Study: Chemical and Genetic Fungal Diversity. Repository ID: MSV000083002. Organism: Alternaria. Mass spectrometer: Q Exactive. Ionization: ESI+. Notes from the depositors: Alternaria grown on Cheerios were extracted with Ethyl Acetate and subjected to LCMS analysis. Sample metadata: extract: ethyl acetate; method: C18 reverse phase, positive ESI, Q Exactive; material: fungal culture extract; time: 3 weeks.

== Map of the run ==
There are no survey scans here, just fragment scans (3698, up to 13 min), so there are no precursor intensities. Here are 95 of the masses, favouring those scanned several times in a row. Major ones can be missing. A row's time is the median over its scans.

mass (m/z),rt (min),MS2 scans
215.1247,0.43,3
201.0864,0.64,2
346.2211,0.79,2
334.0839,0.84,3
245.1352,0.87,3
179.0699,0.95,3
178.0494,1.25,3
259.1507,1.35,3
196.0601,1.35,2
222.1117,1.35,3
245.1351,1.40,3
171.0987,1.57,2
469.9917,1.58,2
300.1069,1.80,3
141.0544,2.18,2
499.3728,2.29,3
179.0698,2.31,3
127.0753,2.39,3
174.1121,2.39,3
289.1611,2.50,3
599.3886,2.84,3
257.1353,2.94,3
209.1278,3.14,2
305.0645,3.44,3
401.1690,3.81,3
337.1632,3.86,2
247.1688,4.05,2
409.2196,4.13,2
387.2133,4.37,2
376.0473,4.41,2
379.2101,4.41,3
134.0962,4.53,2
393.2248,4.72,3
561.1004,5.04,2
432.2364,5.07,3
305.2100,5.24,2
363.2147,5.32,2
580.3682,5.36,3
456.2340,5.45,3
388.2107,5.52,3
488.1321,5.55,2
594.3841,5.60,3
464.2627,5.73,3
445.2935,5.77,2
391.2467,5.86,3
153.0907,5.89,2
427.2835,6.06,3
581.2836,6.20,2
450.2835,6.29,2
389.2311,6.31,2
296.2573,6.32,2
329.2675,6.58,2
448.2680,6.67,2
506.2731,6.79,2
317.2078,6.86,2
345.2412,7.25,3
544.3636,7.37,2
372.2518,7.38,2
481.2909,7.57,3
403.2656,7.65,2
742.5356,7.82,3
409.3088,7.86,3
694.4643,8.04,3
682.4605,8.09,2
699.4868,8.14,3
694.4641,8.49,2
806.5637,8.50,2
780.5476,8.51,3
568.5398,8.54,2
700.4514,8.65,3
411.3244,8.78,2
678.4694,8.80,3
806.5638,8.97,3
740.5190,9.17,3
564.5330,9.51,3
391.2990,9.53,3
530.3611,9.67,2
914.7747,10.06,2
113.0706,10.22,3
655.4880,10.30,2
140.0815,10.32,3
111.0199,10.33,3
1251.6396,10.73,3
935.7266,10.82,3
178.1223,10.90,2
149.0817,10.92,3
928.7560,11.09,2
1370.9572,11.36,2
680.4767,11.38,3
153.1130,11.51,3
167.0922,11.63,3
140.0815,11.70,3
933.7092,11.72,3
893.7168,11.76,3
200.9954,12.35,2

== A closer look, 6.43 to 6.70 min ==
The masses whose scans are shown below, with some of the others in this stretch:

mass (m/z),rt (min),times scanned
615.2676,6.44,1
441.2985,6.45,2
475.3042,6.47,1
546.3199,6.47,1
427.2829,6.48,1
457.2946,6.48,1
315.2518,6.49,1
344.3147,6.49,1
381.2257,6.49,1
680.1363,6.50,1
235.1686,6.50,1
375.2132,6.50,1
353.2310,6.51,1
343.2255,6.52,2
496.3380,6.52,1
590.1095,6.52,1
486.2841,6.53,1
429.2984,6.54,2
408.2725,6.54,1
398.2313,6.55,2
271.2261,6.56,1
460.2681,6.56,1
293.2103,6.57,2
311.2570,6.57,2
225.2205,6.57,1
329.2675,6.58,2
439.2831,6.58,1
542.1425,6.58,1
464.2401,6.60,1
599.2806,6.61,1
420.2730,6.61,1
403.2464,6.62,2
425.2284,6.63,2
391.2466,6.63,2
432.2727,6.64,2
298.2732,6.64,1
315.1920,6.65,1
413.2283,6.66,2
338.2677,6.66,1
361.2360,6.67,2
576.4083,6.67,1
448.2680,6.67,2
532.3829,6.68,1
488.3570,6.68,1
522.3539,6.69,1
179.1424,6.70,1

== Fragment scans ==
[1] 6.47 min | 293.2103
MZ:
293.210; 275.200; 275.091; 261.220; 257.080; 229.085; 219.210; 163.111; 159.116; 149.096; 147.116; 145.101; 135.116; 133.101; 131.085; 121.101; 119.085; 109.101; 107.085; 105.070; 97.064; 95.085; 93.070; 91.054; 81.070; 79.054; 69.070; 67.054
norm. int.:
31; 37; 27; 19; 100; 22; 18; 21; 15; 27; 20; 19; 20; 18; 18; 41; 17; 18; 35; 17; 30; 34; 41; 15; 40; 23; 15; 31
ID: The ion is C18H29O3+. Estimated probability 1.00.
Peaks:
  m/z 293.210 precursor
  m/z 275.200 C18H27O2+ loss of H2O
  m/z 219.210 C16H27+ loss of C2H2O3
  m/z 163.111 C11H15O+
  m/z 159.116 C12H15+
  m/z 149.096 C10H13O+
  m/z 147.116 C11H15+
  m/z 145.101 C11H13+
  m/z 135.116 C10H15+
  m/z 133.101 C10H13+
  m/z 131.085 C10H11+
  m/z 119.085 C9H11+
  m/z 109.101 C8H13+
  m/z 107.085 C8H11+
  m/z 105.070 C8H9+
  m/z 97.064 C6H9O+
  m/z 95.085 C7H11+
  m/z 93.070 C7H9+
  m/z 91.054 C7H7+
  m/z 81.070 C6H9+
  m/z 79.054 C6H7+
  m/z 69.070 C5H9+
  m/z 67.054 C5H7+

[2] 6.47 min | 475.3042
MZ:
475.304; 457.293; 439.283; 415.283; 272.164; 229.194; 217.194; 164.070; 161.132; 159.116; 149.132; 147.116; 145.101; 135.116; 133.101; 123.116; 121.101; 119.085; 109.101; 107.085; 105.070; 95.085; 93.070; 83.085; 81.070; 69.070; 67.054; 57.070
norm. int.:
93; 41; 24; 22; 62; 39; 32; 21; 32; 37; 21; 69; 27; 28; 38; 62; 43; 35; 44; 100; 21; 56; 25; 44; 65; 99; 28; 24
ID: The ion is C28H43O6+. Estimated probability 0.99.
Peaks:
  m/z 475.304 precursor
  m/z 457.293 C28H41O5+ loss of H2O
  m/z 439.283 C28H39O4+ loss of 2 H2O
  m/z 415.283 C26H39O4+ loss of C2H4O2
  m/z 229.194 C17H25+
  m/z 217.194 C16H25+
  m/z 161.132 C12H17+
  m/z 159.116 C12H15+
  m/z 149.132 C11H17+
  m/z 147.116 C11H15+
  m/z 145.101 C11H13+
  m/z 135.116 C10H15+
  m/z 133.101 C10H13+
  m/z 123.116 C9H15+
  m/z 119.085 C9H11+
  m/z 109.101 C8H13+
  m/z 107.085 C8H11+
  m/z 105.070 C8H9+
  m/z 95.085 C7H11+
  m/z 93.070 C7H9+
  m/z 83.085 C6H11+
  m/z 81.070 C6H9+
  m/z 69.070 C5H9+
  m/z 67.054 C5H7+
  m/z 57.070 C4H9+

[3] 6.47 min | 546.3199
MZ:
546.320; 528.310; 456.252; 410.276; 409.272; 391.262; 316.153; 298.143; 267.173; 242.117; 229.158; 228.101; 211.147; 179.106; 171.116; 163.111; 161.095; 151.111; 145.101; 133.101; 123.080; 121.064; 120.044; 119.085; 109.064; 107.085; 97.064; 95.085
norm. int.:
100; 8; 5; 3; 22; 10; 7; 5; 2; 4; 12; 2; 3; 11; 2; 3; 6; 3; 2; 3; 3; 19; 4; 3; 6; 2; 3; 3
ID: Best ion formula, uncertain: C34H44NO5+. Estimated probability 0.54.
Peaks:
  m/z 546.320 precursor
  m/z 528.310 C34H42NO4+ loss of H2O
  m/z 456.252 C30H34NO3+ loss of C4H10O2
  m/z 409.272 C27H37O3+
  m/z 391.262 C27H35O2+
  m/z 316.153 C18H22NO4+
  m/z 298.143 C18H20NO3+
  m/z 267.173 C19H23O+
  m/z 242.117 C15H16NO2+
  m/z 229.158 C16H21O+
  m/z 228.101 C14H14NO2+
  m/z 211.147 C16H19+
  m/z 179.106 C11H15O2+
  m/z 171.116 C13H15+
  m/z 163.111 C11H15O+
  m/z 161.095 C11H13O+
  m/z 151.111 C10H15O+
  m/z 145.101 C11H13+
  m/z 133.101 C10H13+
  m/z 123.080 C8H11O+
  m/z 121.064 C8H9O+
  m/z 120.044 C7H6NO+
  m/z 119.085 C9H11+
  m/z 109.064 C7H9O+
  m/z 107.085 C8H11+
  m/z 97.064 C6H9O+
  m/z 95.085 C7H11+

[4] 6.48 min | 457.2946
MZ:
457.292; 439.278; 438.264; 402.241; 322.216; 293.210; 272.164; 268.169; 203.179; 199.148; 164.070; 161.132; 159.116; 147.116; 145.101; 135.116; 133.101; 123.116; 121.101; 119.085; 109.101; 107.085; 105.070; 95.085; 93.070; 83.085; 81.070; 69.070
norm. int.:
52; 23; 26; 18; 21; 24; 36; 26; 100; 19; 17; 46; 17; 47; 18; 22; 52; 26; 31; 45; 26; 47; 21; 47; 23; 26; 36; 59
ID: The ion is C28H41O5+. Estimated probability 0.99.
Peaks:
  m/z 457.292 precursor
  m/z 293.210 C18H29O3+
  m/z 203.179 C15H23+
  m/z 199.148 C15H19+
  m/z 161.132 C12H17+
  m/z 159.116 C12H15+
  m/z 147.116 C11H15+
  m/z 145.101 C11H13+
  m/z 135.116 C10H15+
  m/z 133.101 C10H13+
  m/z 123.116 C9H15+
  m/z 119.085 C9H11+
  m/z 109.101 C8H13+
  m/z 107.085 C8H11+
  m/z 105.070 C8H9+
  m/z 95.085 C7H11+
  m/z 93.070 C7H9+
  m/z 83.085 C6H11+
  m/z 81.070 C6H9+
  m/z 69.070 C5H9+

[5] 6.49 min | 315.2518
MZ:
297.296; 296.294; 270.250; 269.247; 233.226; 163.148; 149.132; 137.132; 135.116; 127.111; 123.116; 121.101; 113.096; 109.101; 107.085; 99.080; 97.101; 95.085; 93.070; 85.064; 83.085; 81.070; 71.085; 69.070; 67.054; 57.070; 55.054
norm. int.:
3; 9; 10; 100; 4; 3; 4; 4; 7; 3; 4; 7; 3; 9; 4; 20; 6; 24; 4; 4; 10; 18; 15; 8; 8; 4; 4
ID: C18H35O4+; most likely C18H34O4 as [M+H]+. No structure assigned. Estimated probability 0.91.
Peaks:
  m/z 269.247 C17H33O2+ loss of CH2O2
  m/z 149.132 C11H17+
  m/z 137.132 C10H17+
  m/z 135.116 C10H15+
  m/z 123.116 C9H15+
  m/z 109.101 C8H13+
  m/z 107.085 C8H11+
  m/z 99.080 C6H11O+
  m/z 97.101 C7H13+
  m/z 95.085 C7H11+
  m/z 93.070 C7H9+
  m/z 83.085 C6H11+
  m/z 81.070 C6H9+
  m/z 71.085 C5H11+
  m/z 69.070 C5H9+
  m/z 67.054 C5H7+
  m/z 57.070 C4H9+

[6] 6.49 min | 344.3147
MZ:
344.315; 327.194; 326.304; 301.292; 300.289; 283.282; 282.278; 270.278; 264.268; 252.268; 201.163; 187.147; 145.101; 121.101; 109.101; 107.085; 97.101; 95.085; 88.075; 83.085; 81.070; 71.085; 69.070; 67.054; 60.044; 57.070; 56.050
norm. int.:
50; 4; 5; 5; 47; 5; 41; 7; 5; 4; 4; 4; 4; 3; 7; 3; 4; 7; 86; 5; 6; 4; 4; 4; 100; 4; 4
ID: The ion is C20H42NO3+. Estimated probability 0.98.
Possible structures for C20H41NO3 [M+H]+ (probability):
  4-(hydroxymethyl)-2-methyl-6-tetradecyl-1,3-oxazinan-5-ol, CCCCCCCCCCCCCCC1OC(C)NC(CO)C1O: 39%
  not listed: 61%
Peaks:
  m/z 344.315 precursor
  m/z 326.304 C20H40NO2+ loss of H2O
  m/z 300.289 C18H38NO2+ loss of C2H4O
  m/z 282.278 C18H36NO+ loss of C2H6O2
  m/z 270.278 C17H36NO+ loss of C3H6O2
  m/z 264.268 C18H34N+
  m/z 252.268 C17H34N+ loss of C3H8O3
  m/z 187.147 C14H19+
  m/z 145.101 C11H13+
  m/z 109.101 C8H13+
  m/z 95.085 C7H11+
  m/z 88.075 C4H10NO+
  m/z 83.085 C6H11+
  m/z 81.070 C6H9+
  m/z 69.070 C5H9+
  m/z 60.044 C2H6NO+

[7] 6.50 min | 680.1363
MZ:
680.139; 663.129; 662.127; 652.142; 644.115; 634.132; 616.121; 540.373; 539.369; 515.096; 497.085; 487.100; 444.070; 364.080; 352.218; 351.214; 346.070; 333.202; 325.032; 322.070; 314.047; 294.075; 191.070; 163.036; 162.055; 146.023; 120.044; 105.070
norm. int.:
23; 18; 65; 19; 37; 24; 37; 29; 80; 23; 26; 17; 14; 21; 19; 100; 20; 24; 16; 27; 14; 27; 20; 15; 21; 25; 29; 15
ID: Mass differences fit H2O to 662.127, 2 H2O to 644.115, CH2O2 to 634.132, CH2O2 + H2O to 616.121. Low-mass fragments fit 105.070 C8H9+.

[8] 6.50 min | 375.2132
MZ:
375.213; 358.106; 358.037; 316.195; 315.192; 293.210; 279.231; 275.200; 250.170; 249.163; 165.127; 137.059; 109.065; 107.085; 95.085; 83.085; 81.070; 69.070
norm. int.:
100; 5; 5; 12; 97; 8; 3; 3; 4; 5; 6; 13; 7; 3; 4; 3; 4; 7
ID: C20H32NaO5+; most likely C20H32O5 as [M+Na]+. No structure assigned. Estimated probability 0.94.
Possible structures for C20H32O5 [M+Na]+ (probability):
  CC(=O)OC1C(O)C2C(C)(C)CCCC2(C)C2C(=O)CC(C)OC12C: 10%
  4-O-acetyl hygrophorone C12, CCCCCCCCCCCCC(=O)C1(O)C(=O)C=CC1OC(C)=O: 5%
  not listed: 85%
Peaks:
  m/z 375.213 precursor
  m/z 315.192 C18H28NaO3+ loss of C2H4O2
  m/z 293.210 C18H29O3+ loss of C2H3NaO2
  m/z 249.163 C19H21+
  m/z 165.127 C11H17O+
  m/z 137.059 C8H9O2+
  m/z 109.065 C7H9O+
  m/z 95.085 C7H11+
  m/z 81.070 C6H9+
  m/z 69.070 C5H9+

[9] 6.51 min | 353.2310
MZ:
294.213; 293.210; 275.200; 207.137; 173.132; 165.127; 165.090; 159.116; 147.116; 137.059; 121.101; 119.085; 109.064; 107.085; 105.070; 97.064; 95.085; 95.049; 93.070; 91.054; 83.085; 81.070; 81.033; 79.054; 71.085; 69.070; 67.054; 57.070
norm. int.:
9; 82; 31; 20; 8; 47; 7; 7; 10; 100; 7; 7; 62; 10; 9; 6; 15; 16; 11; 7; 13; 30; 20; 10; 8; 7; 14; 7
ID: Appears at about the same time as scan 8, and together they fit one molecule, C20H32O5, as [M+Na]+ there and [M+H]+ here. So this ion is probably C20H33O5+.
Peaks:
  m/z 293.210 C18H29O3+ loss of C2H4O2
  m/z 275.200 C18H27O2+ loss of C2H6O3
  m/z 207.137 C13H19O2+
  m/z 173.132 C13H17+
  m/z 165.127 C11H17O+
  m/z 165.090 C10H13O2+
  m/z 159.116 C12H15+
  m/z 147.116 C11H15+
  m/z 137.059 C8H9O2+
  m/z 119.085 C9H11+
  m/z 109.064 C7H9O+
  m/z 107.085 C8H11+
  m/z 105.070 C8H9+
  m/z 97.064 C6H9O+
  m/z 95.085 C7H11+
  m/z 95.049 C6H7O+
  m/z 93.070 C7H9+
  m/z 91.054 C7H7+
  m/z 83.085 C6H11+
  m/z 81.070 C6H9+
  m/z 81.033 C5H5O+
  m/z 79.054 C6H7+
  m/z 71.085 C5H11+
  m/z 69.070 C5H9+
  m/z 67.054 C5H7+
  m/z 57.070 C4H9+

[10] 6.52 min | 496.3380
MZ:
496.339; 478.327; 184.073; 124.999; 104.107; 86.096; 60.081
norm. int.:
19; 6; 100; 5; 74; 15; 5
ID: [M+H]+ of LPC 16:0, C24H50NO7P (rule-based lipid annotation). Branching and the place of the chain on the backbone are not determined.
Peaks:
  m/z 496.339 precursor
  m/z 478.327 C24H49NO6P+ loss of H2O
  m/z 184.073 C5H15NO4P+
  m/z 124.999 C2H6O4P+
  m/z 104.107 C5H14NO+
  m/z 86.096 C5H12N+
  m/z 60.081 C3H10N+

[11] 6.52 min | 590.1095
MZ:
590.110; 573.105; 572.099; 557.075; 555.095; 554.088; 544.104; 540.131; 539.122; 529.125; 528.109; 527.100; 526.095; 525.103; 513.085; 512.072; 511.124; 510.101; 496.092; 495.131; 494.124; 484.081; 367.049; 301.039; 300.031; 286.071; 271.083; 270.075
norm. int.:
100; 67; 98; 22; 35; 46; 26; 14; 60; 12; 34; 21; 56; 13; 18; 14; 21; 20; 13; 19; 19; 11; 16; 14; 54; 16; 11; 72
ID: C23H19ClF2N9O6+ fits the precursor's mass; [M+H]+ of C23H18ClF2N9O6. Structure not assigned.
Peaks:
  m/z 590.110 precursor
  m/z 573.105 C23H18ClF2N9O5+•
  m/z 572.099 C23H17ClF2N9O5+ loss of H2O
  m/z 557.075 C22H14ClF2N9O5+•
  m/z 555.095 C23H16ClF2N9O4+•
  m/z 554.088 C23H15ClF2N9O4+ loss of 2 H2O
  m/z 544.104 C22H17ClF2N9O4+ loss of CH2O2
  m/z 540.131 C23H18F2N8O6+•
  m/z 539.122 C23H17F2N8O6+ loss of H2ClN
  m/z 529.125 C21H17F2N9O6+•
  m/z 528.109 C22H17ClF2N9O3+ loss of CH2O3
  m/z 526.095 C22H15ClF2N9O3+ loss of CH2O2 + H2O
  m/z 525.103 C22H18ClN8O6+ loss of CHF2N
  m/z 511.124 C22H19ClFN9O3+•
  m/z 510.101 C21H17ClN9O5+ loss of C2H2F2O
  m/z 495.131 C22H17F2N8O4+ loss of CH2ClNO2

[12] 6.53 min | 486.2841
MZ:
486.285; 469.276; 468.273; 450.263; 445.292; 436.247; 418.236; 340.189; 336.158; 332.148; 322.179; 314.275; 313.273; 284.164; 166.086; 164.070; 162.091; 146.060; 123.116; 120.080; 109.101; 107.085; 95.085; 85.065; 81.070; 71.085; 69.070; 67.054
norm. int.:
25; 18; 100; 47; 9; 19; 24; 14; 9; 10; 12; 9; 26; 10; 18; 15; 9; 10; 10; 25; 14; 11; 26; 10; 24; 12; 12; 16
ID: The ion is C28H40NO6+. Estimated probability 0.92.
Peaks:
  m/z 486.285 precursor
  m/z 468.273 C28H38NO5+ loss of H2O
  m/z 450.263 C28H36NO4+ loss of 2 H2O
  m/z 436.247 C27H34NO4+
  m/z 418.236 C27H32NO3+
  m/z 340.189 C21H26NO3+
  m/z 332.148 C18H22NO5+
  m/z 322.179 C21H24NO2+
  m/z 284.164 C18H22NO2+
  m/z 166.086 C9H12NO2+
  m/z 164.070 C9H10NO2+
  m/z 162.091 C10H12NO+
  m/z 146.060 C9H8NO+
  m/z 123.116 C9H15+
  m/z 120.080 C8H10N+
  m/z 109.101 C8H13+
  m/z 107.085 C8H11+
  m/z 95.085 C7H11+
  m/z 85.065 C5H9O+
  m/z 81.070 C6H9+
  m/z 71.085 C5H11+
  m/z 69.070 C5H9+
  m/z 67.054 C5H7+

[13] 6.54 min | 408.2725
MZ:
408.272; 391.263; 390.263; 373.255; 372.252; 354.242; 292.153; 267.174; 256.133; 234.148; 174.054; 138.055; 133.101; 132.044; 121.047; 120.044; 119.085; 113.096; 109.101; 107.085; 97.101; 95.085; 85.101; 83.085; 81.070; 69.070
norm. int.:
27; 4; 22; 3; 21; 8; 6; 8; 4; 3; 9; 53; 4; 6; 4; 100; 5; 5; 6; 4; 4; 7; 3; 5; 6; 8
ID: The ion is C23H38NO5+. Estimated probability 1.00.
Peaks:
  m/z 408.272 precursor
  m/z 390.263 C23H36NO4+ loss of H2O
  m/z 372.252 C23H34NO3+ loss of 2 H2O
  m/z 354.242 C23H32NO2+ loss of 3 H2O
  m/z 292.153 C16H22NO4+
  m/z 174.054 C10H8NO2+
  m/z 138.055 C7H8NO2+
  m/z 132.044 C8H6NO+
  m/z 120.044 C7H6NO+
  m/z 119.085 C9H11+
  m/z 113.096 C7H13O+
  m/z 109.101 C8H13+
  m/z 107.085 C8H11+
  m/z 97.101 C7H13+
  m/z 95.085 C7H11+
  m/z 83.085 C6H11+
  m/z 81.070 C6H9+
  m/z 69.070 C5H9+

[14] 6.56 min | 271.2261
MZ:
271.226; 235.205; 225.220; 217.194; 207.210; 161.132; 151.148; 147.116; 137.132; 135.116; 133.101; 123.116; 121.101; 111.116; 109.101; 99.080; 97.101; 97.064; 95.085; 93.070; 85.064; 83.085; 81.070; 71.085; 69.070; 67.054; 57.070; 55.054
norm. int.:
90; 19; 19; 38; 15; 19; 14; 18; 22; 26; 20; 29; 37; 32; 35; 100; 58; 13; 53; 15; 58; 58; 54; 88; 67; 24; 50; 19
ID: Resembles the [M+H]+ spectrum of FA 14:1 (m/z 227.2006); the precursor differs by +C2H4O. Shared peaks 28, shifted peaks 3. So [M+H]+ of C16H30O3. The scaffold is a hypothesis.
Peaks:
  m/z 271.226 precursor
  m/z 235.205 C16H27O+ loss of 2 H2O
  m/z 137.132 C10H17+
  m/z 135.116 C10H15+
  m/z 123.116 C9H15+
  m/z 111.116 C8H15+
  m/z 109.101 C8H13+
  m/z 99.080 C6H11O+
  m/z 97.101 C7H13+
  m/z 97.064 C6H9O+
  m/z 95.085 C7H11+
  m/z 93.070 C7H9+
  m/z 85.064 C5H9O+
  m/z 83.085 C6H11+
  m/z 81.070 C6H9+
  m/z 71.085 C5H11+
  m/z 69.070 C5H9+
  m/z 67.054 C5H7+
  m/z 57.070 C4H9+
  m/z 55.054 C4H7+

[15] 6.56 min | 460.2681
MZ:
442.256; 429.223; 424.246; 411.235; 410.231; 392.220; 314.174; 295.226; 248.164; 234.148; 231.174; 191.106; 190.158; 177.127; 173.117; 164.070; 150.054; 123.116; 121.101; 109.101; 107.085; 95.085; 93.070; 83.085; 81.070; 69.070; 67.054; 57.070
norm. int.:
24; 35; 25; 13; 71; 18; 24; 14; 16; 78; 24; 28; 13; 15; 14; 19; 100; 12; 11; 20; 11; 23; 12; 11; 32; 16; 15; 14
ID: The ion is C26H38NO6+. Estimated probability 1.00.
Peaks:
  m/z 424.246 C26H34NO4+ loss of 2 H2O
  m/z 410.231 C25H32NO4+
  m/z 392.220 C25H30NO3+
  m/z 314.174 C19H24NO3+
  m/z 295.226 C18H31O3+
  m/z 248.164 C15H22NO2+
  m/z 234.148 C14H20NO2+
  m/z 231.174 C16H23O+
  m/z 191.106 C12H15O2+
  m/z 190.158 C13H20N+
  m/z 177.127 C12H17O+
  m/z 173.117 C9H17O3+
  m/z 164.070 C9H10NO2+
  m/z 150.054 C8H8NO2+
  m/z 123.116 C9H15+
  m/z 109.101 C8H13+
  m/z 107.085 C8H11+
  m/z 95.085 C7H11+
  m/z 93.070 C7H9+
  m/z 83.085 C6H11+
  m/z 81.070 C6H9+
  m/z 69.070 C5H9+
  m/z 67.054 C5H7+
  m/z 57.070 C4H9+

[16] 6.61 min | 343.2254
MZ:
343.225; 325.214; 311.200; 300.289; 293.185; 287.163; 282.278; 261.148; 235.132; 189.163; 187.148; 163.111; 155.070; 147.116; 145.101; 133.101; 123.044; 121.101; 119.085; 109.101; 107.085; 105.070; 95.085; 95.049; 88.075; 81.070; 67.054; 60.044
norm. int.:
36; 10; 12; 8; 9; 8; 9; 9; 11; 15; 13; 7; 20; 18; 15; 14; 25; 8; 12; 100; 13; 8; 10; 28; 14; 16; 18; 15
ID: The ion is C22H31O3+. Estimated probability 1.00.
Peaks:
  m/z 343.225 precursor
  m/z 311.200 C21H27O2+ loss of CH4O
  m/z 287.163 C18H23O3+ loss of C4H8
  m/z 261.148 C16H21O3+ loss of C6H10
  m/z 235.132 C14H19O3+
  m/z 189.163 C14H21+
  m/z 187.148 C14H19+
  m/z 163.111 C11H15O+
  m/z 155.070 C8H11O3+
  m/z 147.116 C11H15+
  m/z 145.101 C11H13+
  m/z 133.101 C10H13+
  m/z 123.044 C7H7O2+
  m/z 119.085 C9H11+
  m/z 109.101 C8H13+
  m/z 107.085 C8H11+
  m/z 105.070 C8H9+
  m/z 95.085 C7H11+
  m/z 95.049 C6H7O+
  m/z 81.070 C6H9+
  m/z 67.054 C5H7+

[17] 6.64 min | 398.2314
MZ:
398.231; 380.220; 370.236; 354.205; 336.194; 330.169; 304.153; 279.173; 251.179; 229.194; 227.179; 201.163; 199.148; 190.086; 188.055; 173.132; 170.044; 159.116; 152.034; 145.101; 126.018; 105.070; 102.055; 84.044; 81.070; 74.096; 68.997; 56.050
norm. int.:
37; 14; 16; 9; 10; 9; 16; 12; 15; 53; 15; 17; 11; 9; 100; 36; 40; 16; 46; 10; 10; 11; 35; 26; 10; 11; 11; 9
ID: C24H32NO4+; most likely C24H31NO4 as [M+H]+. No structure assigned. Estimated probability 0.92. Class: Pyrrolines.
Possible structures for C24H31NO4 [M+H]+ (probability):
  Altercrasin E, CC=CC1C=C2C=CC3CC(C)CCC3C2(C)C(=O)C12C(=O)NC(C(C)O)C2=O: 15%
  CC=CC=CC1C=CC2CC(C)C=CC2C1(C)C(O)=C1C(=O)NC(C(C)O)C1=O (in silico): 10%
  not listed: 75%
Peaks:
  m/z 398.231 precursor
  m/z 380.220 C24H30NO3+ loss of H2O
  m/z 370.236 C23H32NO3+ loss of CO
  m/z 354.205 C22H28NO3+ loss of C2H4O
  m/z 336.194 C22H26NO2+ loss of C2H6O2
  m/z 330.169 C19H24NO4+ loss of C5H8
  m/z 304.153 C17H22NO4+ loss of C7H10
  m/z 279.173 C20H23O+
  m/z 251.179 C19H23+
  m/z 229.194 C17H25+
  m/z 227.179 C17H23+
  m/z 201.163 C15H21+
  m/z 199.148 C15H19+
  m/z 190.086 C11H12NO2+
  m/z 173.132 C13H17+
  m/z 170.044 C7H8NO4+
  m/z 159.116 C12H15+
  m/z 152.034 C7H6NO3+
  m/z 145.101 C11H13+
  m/z 126.018 C5H4NO3+
  m/z 105.070 C8H9+
  m/z 102.055 C4H8NO2+
  m/z 84.044 C4H6NO+
  m/z 81.070 C6H9+
  m/z 74.096 C4H12N+
  m/z 68.997 C3HO2+
  m/z 56.050 C3H6N+

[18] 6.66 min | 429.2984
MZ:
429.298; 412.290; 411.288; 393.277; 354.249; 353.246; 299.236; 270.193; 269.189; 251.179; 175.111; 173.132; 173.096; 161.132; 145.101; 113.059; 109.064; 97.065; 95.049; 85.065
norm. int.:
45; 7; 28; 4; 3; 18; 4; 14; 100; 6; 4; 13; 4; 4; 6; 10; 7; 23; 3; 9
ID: The ion is C27H41O4+. Estimated probability 1.00. Class: Steroids and steroid derivatives.
Peaks:
  m/z 429.298 precursor
  m/z 411.288 C27H39O3+ loss of H2O
  m/z 393.277 C27H37O2+ loss of 2 H2O
  m/z 353.246 C24H33O2+ loss of C3H8O2
  m/z 299.236 C21H31O+
  m/z 269.189 C19H25O+
  m/z 251.179 C19H23+
  m/z 173.132 C13H17+
  m/z 145.101 C11H13+
  m/z 113.059 C6H9O2+
  m/z 109.064 C7H9O+
  m/z 97.065 C6H9O+
  m/z 85.065 C5H9O+

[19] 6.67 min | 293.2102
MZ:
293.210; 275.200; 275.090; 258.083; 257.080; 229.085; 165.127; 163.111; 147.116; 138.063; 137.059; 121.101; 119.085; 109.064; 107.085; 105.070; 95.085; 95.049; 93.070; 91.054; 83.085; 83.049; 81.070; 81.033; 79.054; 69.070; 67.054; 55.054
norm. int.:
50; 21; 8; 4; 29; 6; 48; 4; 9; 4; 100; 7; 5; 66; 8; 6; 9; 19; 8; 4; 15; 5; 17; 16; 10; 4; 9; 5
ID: The ion is C18H29O3+. May be an in-source fragment. Estimated probability 0.99.
Peaks:
  m/z 293.210 precursor
  m/z 275.200 C18H27O2+ loss of H2O
  m/z 165.127 C11H17O+
  m/z 147.116 C11H15+
  m/z 137.059 C8H9O2+
  m/z 119.085 C9H11+
  m/z 109.064 C7H9O+
  m/z 107.085 C8H11+
  m/z 105.070 C8H9+
  m/z 95.085 C7H11+
  m/z 95.049 C6H7O+
  m/z 93.070 C7H9+
  m/z 91.054 C7H7+
  m/z 83.085 C6H11+
  m/z 83.049 C5H7O+
  m/z 81.070 C6H9+
  m/z 81.033 C5H5O+
  m/z 79.054 C6H7+
  m/z 69.070 C5H9+
  m/z 67.054 C5H7+
  m/z 55.054 C4H7+

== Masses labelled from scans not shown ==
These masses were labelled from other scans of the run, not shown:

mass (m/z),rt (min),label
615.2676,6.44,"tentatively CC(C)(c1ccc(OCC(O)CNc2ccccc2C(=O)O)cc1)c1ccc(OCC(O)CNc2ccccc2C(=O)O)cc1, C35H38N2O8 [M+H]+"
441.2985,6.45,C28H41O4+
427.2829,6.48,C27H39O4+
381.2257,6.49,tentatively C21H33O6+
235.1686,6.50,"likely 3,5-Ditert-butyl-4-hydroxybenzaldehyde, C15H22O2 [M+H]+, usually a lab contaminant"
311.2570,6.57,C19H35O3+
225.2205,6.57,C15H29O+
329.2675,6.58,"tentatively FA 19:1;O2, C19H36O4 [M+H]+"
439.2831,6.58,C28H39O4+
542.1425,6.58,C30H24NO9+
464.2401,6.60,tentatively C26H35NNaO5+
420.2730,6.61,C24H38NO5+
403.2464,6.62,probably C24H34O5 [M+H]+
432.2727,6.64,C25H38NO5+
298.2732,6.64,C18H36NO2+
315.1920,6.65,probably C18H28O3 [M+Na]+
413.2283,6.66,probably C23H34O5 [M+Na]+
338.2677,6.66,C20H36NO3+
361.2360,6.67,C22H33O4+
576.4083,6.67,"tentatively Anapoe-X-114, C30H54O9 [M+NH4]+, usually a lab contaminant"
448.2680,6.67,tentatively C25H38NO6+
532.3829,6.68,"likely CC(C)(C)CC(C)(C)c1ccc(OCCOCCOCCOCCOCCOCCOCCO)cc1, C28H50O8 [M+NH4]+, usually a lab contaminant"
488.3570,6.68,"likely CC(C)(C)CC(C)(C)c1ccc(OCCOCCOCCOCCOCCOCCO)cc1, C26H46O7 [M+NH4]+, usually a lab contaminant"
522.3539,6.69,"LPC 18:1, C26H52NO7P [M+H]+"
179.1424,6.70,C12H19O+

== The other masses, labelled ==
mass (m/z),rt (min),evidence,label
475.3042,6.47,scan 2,C28H43O6+
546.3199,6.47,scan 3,tentatively C34H44NO5+
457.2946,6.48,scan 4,C28H41O5+
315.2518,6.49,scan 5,probably C18H34O4 [M+H]+
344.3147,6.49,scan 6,C20H42NO3+
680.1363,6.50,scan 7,not assigned
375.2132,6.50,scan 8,probably C20H32O5 [M+Na]+
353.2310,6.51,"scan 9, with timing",probably [M+H]+ of the molecule that gives 375.2132 (C20H32O5)
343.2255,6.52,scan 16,C22H31O3+
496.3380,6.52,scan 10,"LPC 16:0, C24H50NO7P [M+H]+"
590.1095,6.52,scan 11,probably C23H18ClF2N9O6 [M+H]+
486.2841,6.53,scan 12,C28H40NO6+
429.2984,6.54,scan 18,C27H41O4+
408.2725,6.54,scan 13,C23H38NO5+
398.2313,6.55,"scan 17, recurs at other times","probably C24H31NO4 [M+H]+ (perhaps background, or a peak's tail)"
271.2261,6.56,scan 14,probably C16H30O3 [M+H]+
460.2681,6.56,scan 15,C26H38NO6+
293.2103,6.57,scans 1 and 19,C18H29O3+
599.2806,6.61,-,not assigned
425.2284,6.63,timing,probably [M+Na]+ of the molecule that gives 403.2464 (C24H34O5)
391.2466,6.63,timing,probably [M+H]+ of the molecule that gives 413.2283 (C23H34O5)

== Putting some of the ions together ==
- At 6.50 min, 2 masses probably come from one molecule, C20H32O5: 375.2132 [M+Na]+ and 353.2310 [M+H]+.
- At 6.62 min, 2 masses probably come from one molecule, C24H34O5: 403.2464 [M+H]+ and 425.2284 [M+Na]+.
- At 6.66 min, 2 masses probably come from one molecule, C23H34O5: 413.2283 [M+Na]+ and 391.2466 [M+H]+.